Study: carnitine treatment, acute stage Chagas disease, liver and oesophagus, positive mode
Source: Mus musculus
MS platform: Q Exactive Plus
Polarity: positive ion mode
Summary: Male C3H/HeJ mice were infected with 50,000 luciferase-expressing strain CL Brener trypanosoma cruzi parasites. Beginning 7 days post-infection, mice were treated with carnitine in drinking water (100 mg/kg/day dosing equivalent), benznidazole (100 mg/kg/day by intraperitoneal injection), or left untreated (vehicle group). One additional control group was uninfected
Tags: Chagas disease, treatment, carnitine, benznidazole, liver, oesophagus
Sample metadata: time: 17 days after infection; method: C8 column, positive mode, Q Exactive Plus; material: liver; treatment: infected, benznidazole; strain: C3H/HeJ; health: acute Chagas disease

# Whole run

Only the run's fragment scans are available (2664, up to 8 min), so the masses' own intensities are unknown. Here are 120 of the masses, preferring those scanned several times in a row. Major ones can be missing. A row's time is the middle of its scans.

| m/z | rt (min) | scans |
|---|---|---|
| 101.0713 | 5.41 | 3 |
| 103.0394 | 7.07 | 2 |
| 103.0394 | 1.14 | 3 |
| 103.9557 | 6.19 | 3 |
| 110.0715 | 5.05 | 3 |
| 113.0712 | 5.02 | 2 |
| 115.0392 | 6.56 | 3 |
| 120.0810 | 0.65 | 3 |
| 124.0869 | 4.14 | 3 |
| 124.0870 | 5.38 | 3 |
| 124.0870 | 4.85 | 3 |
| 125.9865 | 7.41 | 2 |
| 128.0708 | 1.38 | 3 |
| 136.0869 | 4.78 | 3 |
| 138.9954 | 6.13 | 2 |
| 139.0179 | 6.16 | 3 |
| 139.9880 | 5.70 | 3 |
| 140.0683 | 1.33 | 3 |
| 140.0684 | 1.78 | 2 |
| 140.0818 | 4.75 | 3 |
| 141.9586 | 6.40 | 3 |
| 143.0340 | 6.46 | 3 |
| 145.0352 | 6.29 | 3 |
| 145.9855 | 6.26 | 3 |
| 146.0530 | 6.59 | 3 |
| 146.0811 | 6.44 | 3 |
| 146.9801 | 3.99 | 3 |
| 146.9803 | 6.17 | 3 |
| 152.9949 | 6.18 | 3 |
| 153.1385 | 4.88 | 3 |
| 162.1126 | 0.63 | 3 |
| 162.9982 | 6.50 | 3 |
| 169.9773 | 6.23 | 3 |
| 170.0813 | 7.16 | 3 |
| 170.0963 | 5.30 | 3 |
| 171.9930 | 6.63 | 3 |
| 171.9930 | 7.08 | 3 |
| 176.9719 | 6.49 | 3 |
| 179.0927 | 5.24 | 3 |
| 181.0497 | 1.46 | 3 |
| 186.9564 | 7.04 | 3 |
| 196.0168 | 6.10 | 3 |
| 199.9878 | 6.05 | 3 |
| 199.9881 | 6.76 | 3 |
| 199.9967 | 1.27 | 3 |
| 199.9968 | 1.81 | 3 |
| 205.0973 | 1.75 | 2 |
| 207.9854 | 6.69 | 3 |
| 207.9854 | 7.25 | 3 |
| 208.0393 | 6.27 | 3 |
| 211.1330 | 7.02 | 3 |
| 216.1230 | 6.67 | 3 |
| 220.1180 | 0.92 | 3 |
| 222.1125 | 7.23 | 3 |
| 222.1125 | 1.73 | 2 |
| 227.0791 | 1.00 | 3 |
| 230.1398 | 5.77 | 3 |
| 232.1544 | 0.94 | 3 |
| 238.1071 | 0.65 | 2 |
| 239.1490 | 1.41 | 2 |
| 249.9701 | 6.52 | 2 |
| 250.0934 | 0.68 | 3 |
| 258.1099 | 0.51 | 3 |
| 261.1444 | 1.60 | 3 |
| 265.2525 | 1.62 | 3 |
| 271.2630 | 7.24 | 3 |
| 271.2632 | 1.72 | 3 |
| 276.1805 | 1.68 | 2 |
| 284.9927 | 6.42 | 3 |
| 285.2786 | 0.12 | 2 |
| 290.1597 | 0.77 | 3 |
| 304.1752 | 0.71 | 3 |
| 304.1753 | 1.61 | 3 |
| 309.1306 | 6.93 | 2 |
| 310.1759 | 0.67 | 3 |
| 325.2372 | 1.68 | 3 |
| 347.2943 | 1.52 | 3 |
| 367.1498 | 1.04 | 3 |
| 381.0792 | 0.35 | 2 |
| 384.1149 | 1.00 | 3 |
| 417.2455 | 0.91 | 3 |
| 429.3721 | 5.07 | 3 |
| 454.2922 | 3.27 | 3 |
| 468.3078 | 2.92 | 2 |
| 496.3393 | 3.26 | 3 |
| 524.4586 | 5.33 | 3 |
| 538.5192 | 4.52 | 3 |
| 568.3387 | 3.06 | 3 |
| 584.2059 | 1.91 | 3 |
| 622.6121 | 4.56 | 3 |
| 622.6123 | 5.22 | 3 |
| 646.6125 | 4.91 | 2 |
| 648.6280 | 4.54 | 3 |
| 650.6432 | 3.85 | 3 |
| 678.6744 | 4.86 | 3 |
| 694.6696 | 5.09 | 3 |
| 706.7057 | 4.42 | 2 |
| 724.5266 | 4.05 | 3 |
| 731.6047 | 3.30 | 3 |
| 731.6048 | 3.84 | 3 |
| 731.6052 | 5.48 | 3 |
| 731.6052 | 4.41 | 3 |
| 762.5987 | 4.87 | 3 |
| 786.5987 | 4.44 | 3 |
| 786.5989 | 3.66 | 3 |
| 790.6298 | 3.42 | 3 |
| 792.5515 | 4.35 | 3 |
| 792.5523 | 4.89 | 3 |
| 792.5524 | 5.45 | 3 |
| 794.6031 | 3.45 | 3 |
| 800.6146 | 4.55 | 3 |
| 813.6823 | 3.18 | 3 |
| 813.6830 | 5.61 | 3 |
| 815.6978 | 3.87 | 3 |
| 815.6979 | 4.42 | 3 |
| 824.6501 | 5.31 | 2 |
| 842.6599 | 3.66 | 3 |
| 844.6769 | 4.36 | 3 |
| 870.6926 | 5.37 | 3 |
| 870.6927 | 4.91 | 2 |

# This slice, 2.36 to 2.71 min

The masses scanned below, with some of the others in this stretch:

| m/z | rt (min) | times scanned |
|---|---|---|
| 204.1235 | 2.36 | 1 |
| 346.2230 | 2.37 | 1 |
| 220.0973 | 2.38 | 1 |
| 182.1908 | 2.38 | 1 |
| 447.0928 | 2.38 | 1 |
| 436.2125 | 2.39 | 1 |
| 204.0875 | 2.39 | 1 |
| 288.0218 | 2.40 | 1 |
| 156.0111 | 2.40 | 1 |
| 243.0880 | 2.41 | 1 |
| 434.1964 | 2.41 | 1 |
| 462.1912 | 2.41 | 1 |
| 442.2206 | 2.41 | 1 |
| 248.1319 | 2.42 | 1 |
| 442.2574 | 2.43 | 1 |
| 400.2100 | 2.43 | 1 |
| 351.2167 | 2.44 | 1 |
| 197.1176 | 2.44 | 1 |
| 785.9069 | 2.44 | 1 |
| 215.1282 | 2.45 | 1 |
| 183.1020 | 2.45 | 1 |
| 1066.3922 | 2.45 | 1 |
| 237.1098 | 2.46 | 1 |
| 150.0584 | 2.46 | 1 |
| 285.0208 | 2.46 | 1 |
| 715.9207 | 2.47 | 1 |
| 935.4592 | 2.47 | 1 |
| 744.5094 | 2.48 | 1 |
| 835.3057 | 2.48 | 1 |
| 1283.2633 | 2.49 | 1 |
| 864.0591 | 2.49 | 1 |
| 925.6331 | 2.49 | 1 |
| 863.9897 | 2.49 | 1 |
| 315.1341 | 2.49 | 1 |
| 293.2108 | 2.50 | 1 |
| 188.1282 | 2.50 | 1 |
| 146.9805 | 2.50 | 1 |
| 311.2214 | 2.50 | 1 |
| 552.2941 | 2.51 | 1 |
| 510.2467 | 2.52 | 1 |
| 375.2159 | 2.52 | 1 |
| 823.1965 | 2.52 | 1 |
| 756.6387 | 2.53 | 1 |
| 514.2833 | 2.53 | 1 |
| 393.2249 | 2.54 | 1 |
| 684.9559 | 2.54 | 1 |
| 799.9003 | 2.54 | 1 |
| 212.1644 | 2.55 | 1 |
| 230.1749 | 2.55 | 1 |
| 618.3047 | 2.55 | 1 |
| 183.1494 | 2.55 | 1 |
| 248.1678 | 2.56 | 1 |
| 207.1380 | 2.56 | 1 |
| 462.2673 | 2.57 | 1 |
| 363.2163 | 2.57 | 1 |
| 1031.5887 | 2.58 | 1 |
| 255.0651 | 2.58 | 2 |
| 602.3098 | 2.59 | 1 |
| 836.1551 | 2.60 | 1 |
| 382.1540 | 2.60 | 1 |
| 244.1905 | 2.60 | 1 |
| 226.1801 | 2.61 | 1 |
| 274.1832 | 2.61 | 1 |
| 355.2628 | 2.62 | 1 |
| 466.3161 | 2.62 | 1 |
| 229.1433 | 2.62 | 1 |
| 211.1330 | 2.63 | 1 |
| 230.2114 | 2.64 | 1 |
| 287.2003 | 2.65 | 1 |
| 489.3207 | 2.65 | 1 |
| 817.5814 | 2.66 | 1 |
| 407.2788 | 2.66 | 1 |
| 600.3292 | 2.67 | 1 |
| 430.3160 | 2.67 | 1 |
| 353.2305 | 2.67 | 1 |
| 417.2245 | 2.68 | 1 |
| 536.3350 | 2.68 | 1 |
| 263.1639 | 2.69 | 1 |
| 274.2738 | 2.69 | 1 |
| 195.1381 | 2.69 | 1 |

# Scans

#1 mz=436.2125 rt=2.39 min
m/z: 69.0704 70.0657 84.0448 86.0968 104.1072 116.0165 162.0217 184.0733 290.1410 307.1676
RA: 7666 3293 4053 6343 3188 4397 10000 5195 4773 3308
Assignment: Fragments with one fitting formula: 104.1072 C5H14NO+, 86.0968 C5H12N+, 84.0448 C4H6NO+, 70.0657 C4H8N+, 69.0704 C5H9+. Formula candidates: C21H35NNaO5S+ 0.12. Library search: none.

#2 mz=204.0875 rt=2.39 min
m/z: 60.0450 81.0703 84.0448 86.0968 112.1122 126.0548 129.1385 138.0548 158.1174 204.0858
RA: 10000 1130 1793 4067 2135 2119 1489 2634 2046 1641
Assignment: Best ion formula, uncertain: C8H14NO5+.
Peak formulas, by exact mass:
- 204.0858 = C8H14NO5+ precursor
- 138.0548 = C7H8NO2+
- 126.0548 = C6H8NO2+
- 86.0968 = C5H12N+
- 84.0448 = C4H6NO+
- 81.0703 = C6H9+
- 60.0450 = C2H6NO+

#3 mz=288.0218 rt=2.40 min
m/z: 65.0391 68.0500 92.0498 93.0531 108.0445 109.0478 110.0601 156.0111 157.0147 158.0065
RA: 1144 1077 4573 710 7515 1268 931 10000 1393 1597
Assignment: Fragments with one fitting formula: 108.0445 C6H6NO+, 68.0500 C4H6N+, 65.0391 C5H5+. No formula scored well. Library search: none.

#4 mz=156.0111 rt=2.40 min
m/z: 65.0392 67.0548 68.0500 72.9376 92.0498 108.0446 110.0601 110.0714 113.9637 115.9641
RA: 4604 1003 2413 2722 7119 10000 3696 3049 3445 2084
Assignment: Likely Sulfanilic acid, Nc1ccc(S(=O)(=O)O)cc1 (C6H7NO3S, [M+H-H2O]+). A better scan would help confirm this.
Peak formulas, by exact mass:
- 113.9637 = C3NO2S+
- 108.0446 = C6H6NO+
- 92.0498 = C6H6N+
- 68.0500 = C4H6N+
- 65.0392 = C5H5+
Structure candidates for C6H7NO3S [M+H-H2O]+, most likely first:
- 73% Sulfanilic acid, Nc1ccc(S(=O)(=O)O)cc1
- 6% 6-iminocyclohexa-1,4-diene-1-sulfonic acid, N=C1C=CCC=C1S(=O)(=O)O
- 3% 1H-azepine-3-sulfonic acid, O=S(=O)(O)C1=CNC=CC=C1
- 18% something else

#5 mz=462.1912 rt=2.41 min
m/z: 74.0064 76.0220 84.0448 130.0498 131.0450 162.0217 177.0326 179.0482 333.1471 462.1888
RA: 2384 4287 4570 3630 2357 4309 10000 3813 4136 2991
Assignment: Likely formula C19H31N3O8S ([M+H]+, ion C19H32N3O8S+). Likely class: Carboxylic acids and derivatives.
Peak formulas, by exact mass:
- 462.1888 = C19H32N3O8S+ precursor
- 333.1471 = C14H25N2O5S+
- 177.0326 = C5H9N2O3S+
- 162.0217 = C5H8NO3S+
- 131.0450 = C4H7N2O3+
- 130.0498 = C5H8NO3+
- 84.0448 = C4H6NO+
- 76.0220 = C2H6NS+
- 74.0064 = C2H4NS+
Structure candidates for C19H31N3O8S [M+H]+, most likely first:
- 8% CCCCCC1OC(=O)CC1SCC(NC(=O)CCC(N)C(=O)O)C(=O)NCC(=O)O (in silico)
- 3% CCCCC=CC(CC(=O)O)SCC(NC(=O)CCC(N)C(=O)O)C(=O)NCC(=O)O (in silico)
- 89% something else

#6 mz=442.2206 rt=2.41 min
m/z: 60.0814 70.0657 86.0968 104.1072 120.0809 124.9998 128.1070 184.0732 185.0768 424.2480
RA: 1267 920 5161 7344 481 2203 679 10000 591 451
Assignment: Likely formula C18H36NO9P ([M+H]+, ion C18H37NO9P+). Likely class: Glycerophospholipids.
Peak formulas, by exact mass:
- 184.0732 = C5H15NO4P+
- 128.1070 = C7H14NO+
- 124.9998 = C2H6O4P+
- 120.0809 = C8H10N+
- 104.1072 = C5H14NO+
- 86.0968 = C5H12N+
- 70.0657 = C4H8N+
- 60.0814 = C3H10N+

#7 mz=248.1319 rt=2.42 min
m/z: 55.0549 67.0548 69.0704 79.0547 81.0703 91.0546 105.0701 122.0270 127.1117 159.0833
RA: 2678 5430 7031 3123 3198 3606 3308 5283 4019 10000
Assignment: Likely formula C11H21NO3S ([M+H]+, ion C11H22NO3S+). A better scan would help confirm this.
Peak formulas, by exact mass:
- 159.0833 = C8H15OS+
- 127.1117 = C8H15O+
- 122.0270 = C3H8NO2S+
- 105.0701 = C8H9+
- 91.0546 = C7H7+
- 81.0703 = C6H9+
- 79.0547 = C6H7+
- 69.0704 = C5H9+
- 67.0548 = C5H7+
- 55.0549 = C4H7+
Structure candidates for C11H21NO3S [M+H]+, most likely first:
- 11% CCCCCC(=O)CCSCC(N)C(=O)O (in silico)
- 89% something else

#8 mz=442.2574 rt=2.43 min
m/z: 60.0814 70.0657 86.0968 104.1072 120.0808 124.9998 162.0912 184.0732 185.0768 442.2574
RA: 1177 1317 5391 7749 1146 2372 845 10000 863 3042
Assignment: A weak lead: LPC 11:0;O, C19H40NO8P, [M+H]+. A better scan would help confirm this.
Peak formulas, by exact mass:
- 442.2574 = C19H41NO8P+ precursor
- 184.0732 = C5H15NO4P+
- 162.0912 = C10H12NO+
- 124.9998 = C2H6O4P+
- 120.0808 = C8H10N+
- 104.1072 = C5H14NO+
- 86.0968 = C5H12N+
- 70.0657 = C4H8N+
- 60.0814 = C3H10N+

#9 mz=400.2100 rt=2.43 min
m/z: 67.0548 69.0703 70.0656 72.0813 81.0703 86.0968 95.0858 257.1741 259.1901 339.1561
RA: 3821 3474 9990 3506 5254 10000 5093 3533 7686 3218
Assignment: Fragments with one fitting formula: 95.0858 C7H11+, 86.0968 C5H12N+, 81.0703 C6H9+, 72.0813 C4H10N+, 70.0656 C4H8N+, 69.0703 C5H9+, 67.0548 C5H7+. Formula candidates: C23H30NO5+ 0.22. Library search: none.

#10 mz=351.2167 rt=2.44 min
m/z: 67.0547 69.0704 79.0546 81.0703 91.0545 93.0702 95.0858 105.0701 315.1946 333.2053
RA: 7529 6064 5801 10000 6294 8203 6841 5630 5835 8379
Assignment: Fragments with one fitting formula: 105.0701 C8H9+, 95.0858 C7H11+, 93.0702 C7H9+, 91.0545 C7H7+, 81.0703 C6H9+, 79.0546 C6H7+, 69.0704 C5H9+, 67.0547 C5H7+. No formula scored well. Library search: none.

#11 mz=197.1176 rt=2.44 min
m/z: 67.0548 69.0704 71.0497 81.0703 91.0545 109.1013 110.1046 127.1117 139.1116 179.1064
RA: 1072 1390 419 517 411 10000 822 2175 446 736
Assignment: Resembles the [M+H]+ spectrum of FA 9:2 (m/z 155.1067); the precursor differs by +C2H2O. Likely C11H16O3, observed as [M+H]+. Treat the relationship as a lead only.
Peak formulas, by exact mass:
- 179.1064 = C11H15O2+
- 109.1013 = C8H13+
- 91.0545 = C7H7+
- 81.0703 = C6H9+
- 71.0497 = C4H7O+
- 69.0704 = C5H9+
- 67.0548 = C5H7+

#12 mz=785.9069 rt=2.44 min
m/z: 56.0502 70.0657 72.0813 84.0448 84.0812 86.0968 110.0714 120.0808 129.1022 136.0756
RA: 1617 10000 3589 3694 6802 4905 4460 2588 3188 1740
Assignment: Fragments with one fitting formula: 120.0808 C8H10N+, 110.0714 C5H8N3+, 86.0968 C5H12N+, 84.0812 C5H10N+, 84.0448 C4H6NO+, 72.0813 C4H10N+, 70.0657 C4H8N+, 56.0502 C3H6N+. No formula scored well. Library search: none.

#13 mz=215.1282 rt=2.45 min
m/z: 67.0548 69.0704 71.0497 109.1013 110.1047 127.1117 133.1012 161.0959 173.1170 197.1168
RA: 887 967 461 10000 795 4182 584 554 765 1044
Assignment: Likely formula C11H18O4 ([M+H]+, ion C11H19O4+).
Peak formulas, by exact mass:
- 197.1168 = C11H17O3+
- 173.1170 = C9H17O3+
- 161.0959 = C11H13O+
- 133.1012 = C10H13+
- 127.1117 = C8H15O+
- 109.1013 = C8H13+
- 71.0497 = C4H7O+
- 69.0704 = C5H9+
- 67.0548 = C5H7+

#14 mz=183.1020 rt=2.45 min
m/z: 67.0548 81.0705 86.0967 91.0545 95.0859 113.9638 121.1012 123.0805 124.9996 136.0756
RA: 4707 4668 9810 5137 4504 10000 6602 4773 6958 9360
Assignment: Mass differences fit C2H4O2 to 123.0805. Fragments with one fitting formula: 121.1012 C9H13+, 95.0859 C7H11+, 91.0545 C7H7+, 81.0705 C6H9+, 67.0548 C5H7+. No formula scored well. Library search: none.

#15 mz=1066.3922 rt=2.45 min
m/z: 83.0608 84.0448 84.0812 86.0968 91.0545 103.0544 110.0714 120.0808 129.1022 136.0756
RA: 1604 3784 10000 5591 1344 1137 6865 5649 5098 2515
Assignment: Fragments with one fitting formula: 120.0808 C8H10N+, 110.0714 C5H8N3+, 103.0544 C8H7+, 91.0545 C7H7+, 86.0968 C5H12N+, 84.0812 C5H10N+, 84.0448 C4H6NO+, 83.0608 C4H7N2+. No formula scored well. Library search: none.

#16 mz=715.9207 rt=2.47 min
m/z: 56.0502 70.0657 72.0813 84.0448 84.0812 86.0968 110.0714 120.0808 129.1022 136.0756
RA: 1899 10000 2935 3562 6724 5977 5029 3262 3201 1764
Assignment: Fragments with one fitting formula: 120.0808 C8H10N+, 110.0714 C5H8N3+, 86.0968 C5H12N+, 84.0812 C5H10N+, 84.0448 C4H6NO+, 72.0813 C4H10N+, 70.0657 C4H8N+, 56.0502 C3H6N+. No formula scored well. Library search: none.

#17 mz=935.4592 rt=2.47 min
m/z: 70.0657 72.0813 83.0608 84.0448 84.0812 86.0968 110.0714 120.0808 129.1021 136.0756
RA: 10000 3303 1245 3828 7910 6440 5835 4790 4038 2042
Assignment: Fragments with one fitting formula: 120.0808 C8H10N+, 110.0714 C5H8N3+, 86.0968 C5H12N+, 84.0812 C5H10N+, 84.0448 C4H6NO+, 83.0608 C4H7N2+, 72.0813 C4H10N+, 70.0657 C4H8N+. No formula scored well. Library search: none.

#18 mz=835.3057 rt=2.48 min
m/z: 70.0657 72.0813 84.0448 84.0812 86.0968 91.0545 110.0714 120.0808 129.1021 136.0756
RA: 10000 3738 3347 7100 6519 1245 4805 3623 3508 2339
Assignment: Fragments with one fitting formula: 120.0808 C8H10N+, 110.0714 C5H8N3+, 91.0545 C7H7+, 86.0968 C5H12N+, 84.0812 C5H10N+, 84.0448 C4H6NO+, 72.0813 C4H10N+, 70.0657 C4H8N+. No formula scored well. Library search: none.

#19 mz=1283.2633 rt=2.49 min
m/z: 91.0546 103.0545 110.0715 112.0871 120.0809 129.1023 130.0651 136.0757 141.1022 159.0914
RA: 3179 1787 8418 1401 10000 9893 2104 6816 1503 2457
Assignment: Fragments with one fitting formula: 159.0914 C10H11N2+, 130.0651 C9H8N+, 120.0809 C8H10N+, 112.0871 C5H10N3+, 110.0715 C5H8N3+, 103.0545 C8H7+, 91.0546 C7H7+. No formula scored well. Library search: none.

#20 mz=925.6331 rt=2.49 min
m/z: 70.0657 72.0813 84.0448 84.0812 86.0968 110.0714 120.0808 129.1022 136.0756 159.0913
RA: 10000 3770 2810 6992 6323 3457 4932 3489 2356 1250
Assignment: Fragments with one fitting formula: 159.0913 C10H11N2+, 120.0808 C8H10N+, 110.0714 C5H8N3+, 86.0968 C5H12N+, 84.0812 C5H10N+, 84.0448 C4H6NO+, 72.0813 C4H10N+, 70.0657 C4H8N+. No formula scored well. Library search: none.

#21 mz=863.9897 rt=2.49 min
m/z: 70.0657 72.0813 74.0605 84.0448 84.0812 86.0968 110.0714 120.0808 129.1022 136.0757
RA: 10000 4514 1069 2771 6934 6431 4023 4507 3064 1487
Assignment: Fragments with one fitting formula: 120.0808 C8H10N+, 110.0714 C5H8N3+, 86.0968 C5H12N+, 84.0812 C5H10N+, 84.0448 C4H6NO+, 74.0605 C3H8NO+, 72.0813 C4H10N+, 70.0657 C4H8N+. No formula scored well. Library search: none.

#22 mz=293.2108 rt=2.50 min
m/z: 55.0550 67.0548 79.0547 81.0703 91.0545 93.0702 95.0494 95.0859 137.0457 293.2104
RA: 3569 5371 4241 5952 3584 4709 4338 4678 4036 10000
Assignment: Ion formula C18H29O3+; adduct and structure open. Likely class: Fatty Acyls.
Peak formulas, by exact mass:
- 293.2104 = C18H29O3+ precursor
- 95.0859 = C7H11+
- 95.0494 = C6H7O+
- 93.0702 = C7H9+
- 91.0545 = C7H7+
- 81.0703 = C6H9+
- 79.0547 = C6H7+
- 67.0548 = C5H7+
- 55.0550 = C4H7+

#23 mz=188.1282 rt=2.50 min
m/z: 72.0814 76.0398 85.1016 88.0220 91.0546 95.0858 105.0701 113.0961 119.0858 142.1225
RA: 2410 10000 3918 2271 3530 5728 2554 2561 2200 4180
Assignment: Likely formula C9H17NO3 ([M+H]+, ion C9H18NO3+).
Peak formulas, by exact mass:
- 142.1225 = C8H16NO+
- 113.0961 = C7H13O+
- 105.0701 = C8H9+
- 95.0858 = C7H11+
- 91.0546 = C7H7+
- 85.1016 = C6H13+
- 76.0398 = C2H6NO2+
- 72.0814 = C4H10N+

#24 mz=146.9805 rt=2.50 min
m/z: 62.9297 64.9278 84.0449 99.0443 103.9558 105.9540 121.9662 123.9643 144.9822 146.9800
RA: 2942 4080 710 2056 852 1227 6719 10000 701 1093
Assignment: Likely inorganic or metal-containing ion.

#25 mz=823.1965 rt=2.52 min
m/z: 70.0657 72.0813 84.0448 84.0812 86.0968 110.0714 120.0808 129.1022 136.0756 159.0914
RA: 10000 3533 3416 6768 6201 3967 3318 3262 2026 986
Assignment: Fragments with one fitting formula: 159.0914 C10H11N2+, 120.0808 C8H10N+, 110.0714 C5H8N3+, 86.0968 C5H12N+, 84.0812 C5H10N+, 84.0448 C4H6NO+, 72.0813 C4H10N+, 70.0657 C4H8N+. No formula scored well. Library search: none.

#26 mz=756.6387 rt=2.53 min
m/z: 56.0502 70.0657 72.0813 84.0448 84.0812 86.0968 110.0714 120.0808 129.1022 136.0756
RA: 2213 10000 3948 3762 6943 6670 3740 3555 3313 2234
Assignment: Fragments with one fitting formula: 120.0808 C8H10N+, 110.0714 C5H8N3+, 86.0968 C5H12N+, 84.0812 C5H10N+, 84.0448 C4H6NO+, 72.0813 C4H10N+, 70.0657 C4H8N+, 56.0502 C3H6N+. No formula scored well. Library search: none.

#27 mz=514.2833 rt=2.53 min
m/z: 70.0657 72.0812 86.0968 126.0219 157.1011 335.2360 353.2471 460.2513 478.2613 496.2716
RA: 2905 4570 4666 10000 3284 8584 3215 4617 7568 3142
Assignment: Ion formula C26H44NO7S+; adduct and structure open. Likely class: Steroids and steroid derivatives.
Peak formulas, by exact mass:
- 496.2716 = C26H42NO6S+
- 478.2613 = C26H40NO5S+
- 460.2513 = C26H38NO4S+
- 353.2471 = C24H33O2+
- 157.1011 = C12H13+
- 126.0219 = C2H8NO3S+
- 86.0968 = C5H12N+
- 72.0812 = C4H10N+
- 70.0657 = C4H8N+
Structure candidates for C26H43NO7S [M+H]+, most likely first:
- 20% 7-oxo-taurodeoxycholate, CC(CCC(=O)NCCS(=O)(=O)O)C1CCC2C3C(=O)CC4CC(O)CCC4(C)C3CC(O)C12C
- 80% something else

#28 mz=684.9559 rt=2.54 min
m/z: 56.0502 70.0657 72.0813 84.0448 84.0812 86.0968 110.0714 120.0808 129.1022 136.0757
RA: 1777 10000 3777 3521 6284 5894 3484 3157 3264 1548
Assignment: Fragments with one fitting formula: 120.0808 C8H10N+, 110.0714 C5H8N3+, 86.0968 C5H12N+, 84.0812 C5H10N+, 84.0448 C4H6NO+, 72.0813 C4H10N+, 70.0657 C4H8N+, 56.0502 C3H6N+. No formula scored well. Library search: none.

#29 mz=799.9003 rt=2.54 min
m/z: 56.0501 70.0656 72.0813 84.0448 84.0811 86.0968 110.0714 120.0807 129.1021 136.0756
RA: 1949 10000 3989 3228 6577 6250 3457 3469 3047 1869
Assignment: Fragments with one fitting formula: 120.0807 C8H10N+, 110.0714 C5H8N3+, 86.0968 C5H12N+, 84.0811 C5H10N+, 84.0448 C4H6NO+, 72.0813 C4H10N+, 70.0656 C4H8N+, 56.0501 C3H6N+. No formula scored well. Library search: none.

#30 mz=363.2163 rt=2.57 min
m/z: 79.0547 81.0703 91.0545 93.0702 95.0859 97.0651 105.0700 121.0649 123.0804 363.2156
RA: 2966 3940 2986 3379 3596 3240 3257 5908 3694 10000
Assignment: Likely formula C21H30O5 ([M+H]+, ion C21H31O5+). Likely class: Steroids and steroid derivatives.
Peak formulas, by exact mass:
- 363.2156 = C21H31O5+ precursor
- 123.0804 = C8H11O+
- 121.0649 = C8H9O+
- 105.0700 = C8H9+
- 97.0651 = C6H9O+
- 95.0859 = C7H11+
- 93.0702 = C7H9+
- 91.0545 = C7H7+
- 81.0703 = C6H9+
- 79.0547 = C6H7+

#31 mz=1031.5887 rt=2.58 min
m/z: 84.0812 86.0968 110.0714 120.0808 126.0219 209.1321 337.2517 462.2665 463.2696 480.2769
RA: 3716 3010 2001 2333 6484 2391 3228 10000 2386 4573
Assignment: Ion formula C52H91N2O14S2+; adduct and structure open. Likely class: Steroids and steroid derivatives.
Peak formulas, by exact mass:
- 126.0219 = C2H8NO3S+
- 120.0808 = C8H10N+
- 86.0968 = C5H12N+
- 84.0812 = C5H10N+

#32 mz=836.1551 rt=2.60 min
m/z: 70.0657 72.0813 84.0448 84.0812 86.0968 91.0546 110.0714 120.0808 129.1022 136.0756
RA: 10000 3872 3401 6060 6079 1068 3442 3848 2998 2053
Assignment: Fragments with one fitting formula: 120.0808 C8H10N+, 110.0714 C5H8N3+, 91.0546 C7H7+, 86.0968 C5H12N+, 84.0812 C5H10N+, 84.0448 C4H6NO+, 72.0813 C4H10N+, 70.0657 C4H8N+. No formula scored well. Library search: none.

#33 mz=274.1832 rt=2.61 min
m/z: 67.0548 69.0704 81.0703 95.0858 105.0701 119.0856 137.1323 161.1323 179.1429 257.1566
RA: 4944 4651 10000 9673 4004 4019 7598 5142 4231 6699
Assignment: Best ion formula, uncertain: C14H28NO2S+.
Peak formulas, by exact mass:
- 257.1566 = C14H25O2S+
- 179.1429 = C12H19O+
- 161.1323 = C12H17+
- 137.1323 = C10H17+
- 119.0856 = C9H11+
- 105.0701 = C8H9+
- 95.0858 = C7H11+
- 81.0703 = C6H9+
- 69.0704 = C5H9+
- 67.0548 = C5H7+

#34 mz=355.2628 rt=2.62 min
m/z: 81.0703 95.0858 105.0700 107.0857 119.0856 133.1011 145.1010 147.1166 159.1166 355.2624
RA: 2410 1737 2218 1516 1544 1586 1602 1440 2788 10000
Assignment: Ion formula C24H35O2+; adduct and structure open. Likely class: Steroids and steroid derivatives. May be an in-source fragment.
Peak formulas, by exact mass:
- 355.2624 = C24H35O2+ precursor
- 159.1166 = C12H15+
- 147.1166 = C11H15+
- 145.1010 = C11H13+
- 133.1011 = C10H13+
- 119.0856 = C9H11+
- 107.0857 = C8H11+
- 105.0700 = C8H9+
- 95.0858 = C7H11+
- 81.0703 = C6H9+

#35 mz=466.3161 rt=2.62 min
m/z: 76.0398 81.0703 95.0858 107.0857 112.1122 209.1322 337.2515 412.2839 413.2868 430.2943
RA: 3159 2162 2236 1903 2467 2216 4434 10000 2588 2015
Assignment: C26H43NO6, seen as [M+H]+. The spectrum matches glycocholic acid, CC(CCC(=O)NCC(=O)O)C1CCC2C3C(O)CC4CC(O)CCC4(C)C3CC(O)C12C (MSI level 2). Class: Lipids and lipid-like molecules > Steroids and steroid derivatives.
Peak formulas, by exact mass:
- 430.2943 = C26H40NO4+
- 412.2839 = C26H38NO3+
- 209.1322 = C16H17+
- 107.0857 = C8H11+
- 95.0858 = C7H11+
- 81.0703 = C6H9+
- 76.0398 = C2H6NO2+

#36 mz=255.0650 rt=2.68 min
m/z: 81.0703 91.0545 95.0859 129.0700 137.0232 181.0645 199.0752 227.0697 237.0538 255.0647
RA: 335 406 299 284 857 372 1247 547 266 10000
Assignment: Likely Hispidol, O=C1C(=Cc2ccc(O)cc2)Oc2cc(O)ccc21 or a close isomer (C15H10O4, [M+H]+).
Peak formulas, by exact mass:
- 255.0647 = C15H11O4+ precursor
- 227.0697 = C14H11O3+
- 199.0752 = C13H11O2+
- 181.0645 = C13H9O+
- 137.0232 = C7H5O3+
- 91.0545 = C7H7+

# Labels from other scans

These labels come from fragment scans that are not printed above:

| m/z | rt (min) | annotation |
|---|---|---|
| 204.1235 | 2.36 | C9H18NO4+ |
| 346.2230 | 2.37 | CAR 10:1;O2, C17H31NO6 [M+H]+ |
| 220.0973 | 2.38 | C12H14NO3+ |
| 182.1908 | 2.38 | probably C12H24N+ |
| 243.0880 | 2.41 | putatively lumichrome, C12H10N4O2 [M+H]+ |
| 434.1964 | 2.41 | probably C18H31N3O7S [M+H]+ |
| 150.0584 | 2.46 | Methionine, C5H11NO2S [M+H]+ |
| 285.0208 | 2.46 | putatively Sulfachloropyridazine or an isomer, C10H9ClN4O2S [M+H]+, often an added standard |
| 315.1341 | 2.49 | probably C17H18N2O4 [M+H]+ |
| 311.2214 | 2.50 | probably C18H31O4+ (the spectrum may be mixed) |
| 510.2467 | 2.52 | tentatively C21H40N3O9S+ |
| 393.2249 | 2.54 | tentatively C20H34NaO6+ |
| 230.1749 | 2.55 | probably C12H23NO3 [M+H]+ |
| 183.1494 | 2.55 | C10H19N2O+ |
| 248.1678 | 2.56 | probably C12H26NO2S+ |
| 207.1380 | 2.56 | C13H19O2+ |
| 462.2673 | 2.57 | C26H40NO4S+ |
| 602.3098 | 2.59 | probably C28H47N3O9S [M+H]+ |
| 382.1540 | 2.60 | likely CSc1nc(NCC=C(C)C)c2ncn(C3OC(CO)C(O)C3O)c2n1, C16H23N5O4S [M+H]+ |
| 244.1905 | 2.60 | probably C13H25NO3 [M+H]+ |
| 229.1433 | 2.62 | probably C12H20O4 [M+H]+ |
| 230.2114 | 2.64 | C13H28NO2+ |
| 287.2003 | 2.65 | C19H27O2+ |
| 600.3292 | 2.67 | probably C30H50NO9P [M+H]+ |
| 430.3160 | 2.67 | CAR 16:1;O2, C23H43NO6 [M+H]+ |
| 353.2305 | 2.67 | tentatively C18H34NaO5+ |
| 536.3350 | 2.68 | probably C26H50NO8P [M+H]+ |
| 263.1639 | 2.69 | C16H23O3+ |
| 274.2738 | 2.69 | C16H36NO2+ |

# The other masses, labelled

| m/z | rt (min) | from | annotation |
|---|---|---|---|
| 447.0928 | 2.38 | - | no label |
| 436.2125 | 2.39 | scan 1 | no label |
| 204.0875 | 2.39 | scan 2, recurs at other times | tentatively C8H14NO5+ (perhaps background, or a peak's tail) |
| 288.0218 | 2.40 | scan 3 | no label |
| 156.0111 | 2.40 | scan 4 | likely Sulfanilic acid, C6H7NO3S [M+H-H2O]+, usually a lab contaminant |
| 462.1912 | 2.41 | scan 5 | probably C19H31N3O8S [M+H]+ |
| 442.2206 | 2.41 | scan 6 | probably C18H36NO9P [M+H]+ |
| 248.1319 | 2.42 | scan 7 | probably C11H21NO3S [M+H]+ |
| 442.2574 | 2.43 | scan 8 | tentatively LPC 11:0;O, C19H40NO8P [M+H]+ |
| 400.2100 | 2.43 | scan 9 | no label |
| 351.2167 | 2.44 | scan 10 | no label |
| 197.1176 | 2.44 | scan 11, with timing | probably [M+H-H2O]+ of the molecule that gives 215.1282 (C11H18O4) |
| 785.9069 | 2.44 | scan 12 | no label |
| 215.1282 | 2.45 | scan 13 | probably C11H18O4 [M+H]+ |
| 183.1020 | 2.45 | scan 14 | no label |
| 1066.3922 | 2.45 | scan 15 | no label |
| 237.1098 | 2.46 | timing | probably [M+Na]+ of the molecule that gives 215.1282 (C11H18O4) |
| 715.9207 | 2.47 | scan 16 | no label |
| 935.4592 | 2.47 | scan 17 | no label |
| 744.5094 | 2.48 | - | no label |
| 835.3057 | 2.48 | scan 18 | no label |
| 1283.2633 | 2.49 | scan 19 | no label |
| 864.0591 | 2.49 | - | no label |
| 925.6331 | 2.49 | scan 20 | no label |
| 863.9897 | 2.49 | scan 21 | no label |
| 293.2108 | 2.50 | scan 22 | C18H29O3+ |
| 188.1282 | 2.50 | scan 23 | probably C9H17NO3 [M+H]+ |
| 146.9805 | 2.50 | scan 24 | probably an inorganic or metal-containing ion |
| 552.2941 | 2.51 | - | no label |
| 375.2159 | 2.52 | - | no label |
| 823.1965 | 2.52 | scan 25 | no label |
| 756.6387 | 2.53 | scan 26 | no label |
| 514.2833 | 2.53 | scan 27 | C26H44NO7S+ |
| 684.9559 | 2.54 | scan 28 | no label |
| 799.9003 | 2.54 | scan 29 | no label |
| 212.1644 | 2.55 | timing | probably [M+H-H2O]+ of the molecule that gives 230.1749 (C12H23NO3) |
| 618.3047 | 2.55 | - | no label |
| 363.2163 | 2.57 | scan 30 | probably C21H30O5 [M+H]+ |
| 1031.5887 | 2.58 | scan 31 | C52H91N2O14S2+ |
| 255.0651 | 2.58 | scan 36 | likely Hispidol or an isomer, C15H10O4 [M+H]+ |
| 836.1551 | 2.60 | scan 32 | no label |
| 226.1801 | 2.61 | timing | probably [M+H-H2O]+ of the molecule that gives 244.1905 (C13H25NO3) |
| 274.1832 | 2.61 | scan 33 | tentatively C14H28NO2S+ |
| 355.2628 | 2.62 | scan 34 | C24H35O2+ |
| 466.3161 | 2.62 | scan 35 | putatively glycocholic acid, C26H43NO6 [M+H]+ |
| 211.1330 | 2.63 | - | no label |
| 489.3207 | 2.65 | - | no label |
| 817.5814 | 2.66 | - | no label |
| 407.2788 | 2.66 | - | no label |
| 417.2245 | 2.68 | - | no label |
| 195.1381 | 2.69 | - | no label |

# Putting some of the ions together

- At 2.45 min, 3 masses probably come from one molecule, C11H18O4: 215.1282 [M+H]+, 237.1098 [M+Na]+ and 197.1176 [M+H-H2O]+.
- At 2.55 min, 2 masses probably come from one molecule, C12H23NO3: 230.1749 [M+H]+ and 212.1644 [M+H-H2O]+.
- At 2.60 min, 2 masses probably come from one molecule, C13H25NO3: 244.1905 [M+H]+ and 226.1801 [M+H-H2O]+.